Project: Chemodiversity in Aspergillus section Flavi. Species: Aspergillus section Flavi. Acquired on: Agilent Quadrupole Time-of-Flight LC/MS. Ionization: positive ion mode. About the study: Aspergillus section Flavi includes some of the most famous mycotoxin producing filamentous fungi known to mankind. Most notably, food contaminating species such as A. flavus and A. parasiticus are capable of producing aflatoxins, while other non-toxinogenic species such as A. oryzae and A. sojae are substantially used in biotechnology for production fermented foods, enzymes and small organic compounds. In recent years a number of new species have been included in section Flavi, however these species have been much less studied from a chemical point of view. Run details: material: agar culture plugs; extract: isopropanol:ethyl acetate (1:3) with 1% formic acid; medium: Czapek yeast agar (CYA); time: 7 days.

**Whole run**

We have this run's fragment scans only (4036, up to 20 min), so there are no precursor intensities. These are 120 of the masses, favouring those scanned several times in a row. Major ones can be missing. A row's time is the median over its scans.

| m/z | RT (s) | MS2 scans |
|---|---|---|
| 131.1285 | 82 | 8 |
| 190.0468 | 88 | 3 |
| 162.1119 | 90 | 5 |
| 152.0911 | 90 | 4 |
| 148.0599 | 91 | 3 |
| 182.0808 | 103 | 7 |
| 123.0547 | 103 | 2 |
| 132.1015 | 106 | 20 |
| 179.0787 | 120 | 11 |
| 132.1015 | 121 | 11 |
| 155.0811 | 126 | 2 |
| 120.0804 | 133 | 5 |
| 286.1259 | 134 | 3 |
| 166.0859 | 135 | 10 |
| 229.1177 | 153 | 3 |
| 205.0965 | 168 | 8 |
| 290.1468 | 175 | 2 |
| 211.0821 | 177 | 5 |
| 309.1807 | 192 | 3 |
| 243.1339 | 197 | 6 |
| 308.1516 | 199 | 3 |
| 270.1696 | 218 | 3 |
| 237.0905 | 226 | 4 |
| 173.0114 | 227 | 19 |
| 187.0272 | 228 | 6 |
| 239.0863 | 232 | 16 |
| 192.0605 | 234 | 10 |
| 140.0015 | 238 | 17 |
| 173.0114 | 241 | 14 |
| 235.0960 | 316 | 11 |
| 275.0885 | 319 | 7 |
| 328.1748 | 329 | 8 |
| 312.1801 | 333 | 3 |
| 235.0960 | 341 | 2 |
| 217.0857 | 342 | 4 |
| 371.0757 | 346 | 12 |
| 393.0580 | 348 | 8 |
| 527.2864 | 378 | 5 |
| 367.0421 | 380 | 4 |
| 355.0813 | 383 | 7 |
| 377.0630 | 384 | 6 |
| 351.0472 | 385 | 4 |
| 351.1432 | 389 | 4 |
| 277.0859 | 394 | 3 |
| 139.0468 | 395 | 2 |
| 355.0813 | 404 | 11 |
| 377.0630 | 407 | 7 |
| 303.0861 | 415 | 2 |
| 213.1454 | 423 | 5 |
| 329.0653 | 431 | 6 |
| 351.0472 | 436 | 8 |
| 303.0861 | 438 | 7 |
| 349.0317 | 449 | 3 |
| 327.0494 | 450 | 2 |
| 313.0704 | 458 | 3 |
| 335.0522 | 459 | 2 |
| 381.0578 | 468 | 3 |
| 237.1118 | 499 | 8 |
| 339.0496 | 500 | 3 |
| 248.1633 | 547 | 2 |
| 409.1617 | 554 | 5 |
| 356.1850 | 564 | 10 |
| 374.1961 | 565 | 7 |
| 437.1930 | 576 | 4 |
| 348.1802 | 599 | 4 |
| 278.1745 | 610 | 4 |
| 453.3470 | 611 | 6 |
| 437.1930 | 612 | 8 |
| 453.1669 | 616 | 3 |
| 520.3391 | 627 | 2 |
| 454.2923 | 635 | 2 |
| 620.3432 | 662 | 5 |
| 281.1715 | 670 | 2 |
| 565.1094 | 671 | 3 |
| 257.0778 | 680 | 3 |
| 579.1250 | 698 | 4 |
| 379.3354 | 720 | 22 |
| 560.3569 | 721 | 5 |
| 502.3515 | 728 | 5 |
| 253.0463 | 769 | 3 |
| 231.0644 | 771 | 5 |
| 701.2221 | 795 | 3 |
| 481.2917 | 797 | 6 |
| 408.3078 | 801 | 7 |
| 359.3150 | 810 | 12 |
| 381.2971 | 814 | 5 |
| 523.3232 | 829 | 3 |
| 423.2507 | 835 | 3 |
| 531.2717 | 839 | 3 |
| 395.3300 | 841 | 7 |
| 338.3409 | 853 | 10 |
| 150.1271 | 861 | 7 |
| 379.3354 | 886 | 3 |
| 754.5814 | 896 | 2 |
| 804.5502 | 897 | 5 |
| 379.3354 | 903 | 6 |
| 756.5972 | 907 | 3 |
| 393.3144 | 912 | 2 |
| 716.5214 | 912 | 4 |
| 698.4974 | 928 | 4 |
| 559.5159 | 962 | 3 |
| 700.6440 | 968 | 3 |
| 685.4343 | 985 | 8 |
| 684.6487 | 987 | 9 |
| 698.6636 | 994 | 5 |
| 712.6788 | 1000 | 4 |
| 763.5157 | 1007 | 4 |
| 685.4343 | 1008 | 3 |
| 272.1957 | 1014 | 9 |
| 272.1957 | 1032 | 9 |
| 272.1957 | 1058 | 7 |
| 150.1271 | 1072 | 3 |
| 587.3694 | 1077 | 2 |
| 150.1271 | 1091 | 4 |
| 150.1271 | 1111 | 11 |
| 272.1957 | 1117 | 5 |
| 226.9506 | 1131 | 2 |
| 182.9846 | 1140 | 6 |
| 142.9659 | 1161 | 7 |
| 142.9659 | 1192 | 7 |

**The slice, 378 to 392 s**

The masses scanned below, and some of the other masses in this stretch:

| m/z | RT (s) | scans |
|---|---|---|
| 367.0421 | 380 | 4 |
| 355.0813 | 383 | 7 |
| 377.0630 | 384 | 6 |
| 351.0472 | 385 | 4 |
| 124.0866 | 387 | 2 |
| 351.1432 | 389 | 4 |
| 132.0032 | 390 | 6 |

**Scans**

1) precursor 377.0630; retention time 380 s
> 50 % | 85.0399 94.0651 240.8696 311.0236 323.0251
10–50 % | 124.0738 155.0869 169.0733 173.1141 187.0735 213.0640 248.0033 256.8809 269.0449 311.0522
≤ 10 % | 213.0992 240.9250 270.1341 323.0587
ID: The ion is C19H14NaO7+. Another ion of the same compound would help confirm this. Much of the strong signal is not assigned to this ion.

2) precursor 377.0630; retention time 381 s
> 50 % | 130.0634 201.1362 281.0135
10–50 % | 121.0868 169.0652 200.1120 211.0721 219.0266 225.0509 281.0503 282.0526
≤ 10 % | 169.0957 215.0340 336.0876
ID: The ion is C19H14NaO7+. Another ion of the same compound would help confirm this.

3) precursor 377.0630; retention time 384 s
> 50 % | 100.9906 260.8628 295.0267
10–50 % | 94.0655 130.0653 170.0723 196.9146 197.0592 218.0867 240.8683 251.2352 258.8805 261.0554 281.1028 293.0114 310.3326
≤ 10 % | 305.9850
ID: The ion is C19H14NaO7+. Another ion of the same compound would help confirm this. Much of the strong signal is not assigned to this ion.

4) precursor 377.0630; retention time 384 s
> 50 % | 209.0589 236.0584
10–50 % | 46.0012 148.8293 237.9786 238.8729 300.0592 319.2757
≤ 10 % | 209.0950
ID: C19H14NaO7+; most likely C19H14O7 as [M+Na]+. No structure assigned. Another ion of the same compound would help confirm this.
Peaks:
  m/z 209.0589 C14H9O2+
  m/z 209.0950 C15H13O+

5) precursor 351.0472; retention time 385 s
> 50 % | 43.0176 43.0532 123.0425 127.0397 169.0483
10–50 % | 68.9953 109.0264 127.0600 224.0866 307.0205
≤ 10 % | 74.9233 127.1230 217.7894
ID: Ion formula probably C17H12NaO7+. A better scan would help confirm this.

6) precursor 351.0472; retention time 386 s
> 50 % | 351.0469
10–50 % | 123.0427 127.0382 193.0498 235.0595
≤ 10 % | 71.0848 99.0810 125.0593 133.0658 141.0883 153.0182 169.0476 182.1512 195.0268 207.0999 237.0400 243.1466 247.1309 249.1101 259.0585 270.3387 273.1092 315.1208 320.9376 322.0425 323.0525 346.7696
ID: Ion formula probably C17H12NaO7+. A better scan would help confirm this.

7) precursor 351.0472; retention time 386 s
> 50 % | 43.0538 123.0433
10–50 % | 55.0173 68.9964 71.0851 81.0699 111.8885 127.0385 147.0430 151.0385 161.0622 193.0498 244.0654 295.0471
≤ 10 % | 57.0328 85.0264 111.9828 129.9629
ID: Ion formula probably C17H12NaO7+. A better scan would help confirm this.
Peaks:
  m/z 55.0173 C3H3O+
  m/z 57.0328 C3H5O+
  m/z 68.9964 C3HO2+
  m/z 123.0433 C7H7O2+
  m/z 127.0385 C6H7O3+
  m/z 147.0430 C9H7O2+
  m/z 151.0385 C8H7O3+
  m/z 193.0498 C10H9O4+

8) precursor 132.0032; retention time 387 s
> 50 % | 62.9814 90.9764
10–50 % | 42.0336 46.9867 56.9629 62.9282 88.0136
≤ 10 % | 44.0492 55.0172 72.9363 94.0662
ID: Likely inorganic or metal-containing ion.

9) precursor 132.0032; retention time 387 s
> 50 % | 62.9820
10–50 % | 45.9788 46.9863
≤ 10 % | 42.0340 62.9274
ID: Likely inorganic or metal-containing ion.

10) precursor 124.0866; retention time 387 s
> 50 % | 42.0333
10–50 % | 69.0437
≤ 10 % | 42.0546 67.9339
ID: C6H10N3+; most likely C6H9N3 as [M+H]+. No structure assigned.
Peaks:
  m/z 42.0333 C2H4N+
  m/z 69.0437 C3H5N2+
Chance of each structure for C6H9N3 [M+H]+:
  1,5,8,8a-tetrahydroimidazo[1,2-a]pyrimidine, C1=CNC2NC=CN2C1 (6%)
  CC1=NC(=N)C(C)C=N1 (in silico) (5%)
  1,7-dimethyl-1,3,5-triazepine, CC1=CN=CN=CN1C (3%)
  other (86%)

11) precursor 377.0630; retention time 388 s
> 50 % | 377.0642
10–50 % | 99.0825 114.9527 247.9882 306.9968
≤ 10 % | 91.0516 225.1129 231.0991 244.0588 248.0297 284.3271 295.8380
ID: Ion formula probably C19H14NaO7+. A better scan would help confirm this.

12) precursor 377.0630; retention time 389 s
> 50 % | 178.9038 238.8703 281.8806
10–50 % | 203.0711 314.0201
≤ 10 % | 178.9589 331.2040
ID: The ion is C19H14NaO7+. Another ion of the same compound would help confirm this. Much of the strong signal is not assigned to this ion.

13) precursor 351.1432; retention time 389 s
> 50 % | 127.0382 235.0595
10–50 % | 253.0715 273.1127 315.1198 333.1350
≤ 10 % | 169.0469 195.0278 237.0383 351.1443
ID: C18H23O7+; most likely C18H22O7 as [M+H]+. No structure assigned.
Peaks:
  m/z 127.0382 C6H7O3+
  m/z 195.0278 C9H7O5+
  m/z 235.0595 C12H11O5+
  m/z 237.0383 C11H9O6+
  m/z 253.0715 C12H13O6+
  m/z 273.1127 C16H17O4+
  m/z 351.1443 C18H23O7+ precursor

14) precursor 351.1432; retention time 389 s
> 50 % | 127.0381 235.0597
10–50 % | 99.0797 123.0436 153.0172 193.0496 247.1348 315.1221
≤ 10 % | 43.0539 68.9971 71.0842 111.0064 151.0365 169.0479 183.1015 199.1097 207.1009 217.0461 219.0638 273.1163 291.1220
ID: Ion formula probably C18H23O7+.
Peaks:
  m/z 43.0539 C3H7+
  m/z 68.9971 C3HO2+
  m/z 99.0797 C6H11O+
  m/z 123.0436 C7H7O2+
  m/z 127.0381 C6H7O3+
  m/z 153.0172 C7H5O4+
  m/z 183.1015 C10H15O3+
  m/z 193.0496 C10H9O4+
  m/z 207.1009 C12H15O3+
  m/z 219.0638 C12H11O4+
  m/z 235.0597 C12H11O5+
  m/z 291.1220 C16H19O5+
  m/z 315.1221 C18H19O5+
Chance of each structure for C18H22O7 [M+H]+:
  CC1CC=CC(O)C(O)CCC2OC2c2cc(O)cc(O)c2C(=O)O1 (5%)
  CC1CC=CC(O)C(O)CCC(=O)Cc2cc(O)cc(O)c2C(=O)O1 (4%)
  Paecilomycin M, CC1CC=CC(O)C2CCC(O2)C(O)c2cc(O)cc(O)c2C(=O)O1 (3%)
  other (88%)

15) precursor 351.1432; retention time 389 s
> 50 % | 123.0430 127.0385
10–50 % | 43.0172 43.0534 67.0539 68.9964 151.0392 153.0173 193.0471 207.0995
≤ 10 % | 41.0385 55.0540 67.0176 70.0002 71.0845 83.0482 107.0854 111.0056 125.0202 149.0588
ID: Ion formula probably C18H23O7+.
Peaks:
  m/z 41.0385 C3H5+
  m/z 43.0172 C2H3O+
  m/z 43.0534 C3H7+
  m/z 55.0540 C4H7+
  m/z 67.0176 C4H3O+
  m/z 67.0539 C5H7+
  m/z 68.9964 C3HO2+
  m/z 71.0845 C5H11+
  m/z 83.0482 C5H7O+
  m/z 107.0854 C8H11+
  m/z 123.0430 C7H7O2+
  m/z 127.0385 C6H7O3+
  m/z 149.0588 C9H9O2+
  m/z 151.0392 C8H7O3+
  m/z 153.0173 C7H5O4+

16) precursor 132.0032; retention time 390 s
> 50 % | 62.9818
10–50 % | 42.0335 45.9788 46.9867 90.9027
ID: Likely inorganic or metal-containing ion.

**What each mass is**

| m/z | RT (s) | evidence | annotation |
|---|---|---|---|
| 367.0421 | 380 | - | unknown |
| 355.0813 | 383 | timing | probably [M+H]+ of the molecule that gives 377.0630 (C19H14O7) |
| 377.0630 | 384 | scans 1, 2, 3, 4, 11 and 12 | probably C19H14O7 [M+Na]+ |
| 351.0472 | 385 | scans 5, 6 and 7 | tentatively C17H12NaO7+ |
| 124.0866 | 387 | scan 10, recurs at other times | probably C6H9N3 [M+H]+ (perhaps background, or a peak's tail) |
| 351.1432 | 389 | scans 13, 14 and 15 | probably C18H22O7 [M+H]+ |
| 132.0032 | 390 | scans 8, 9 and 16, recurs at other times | probably an inorganic or metal-containing ion (perhaps background, or a peak's tail) |

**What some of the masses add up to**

- At 384 s, 2 masses probably come from one molecule, C19H14O7: 377.0630 [M+Na]+ and 355.0813 [M+H]+.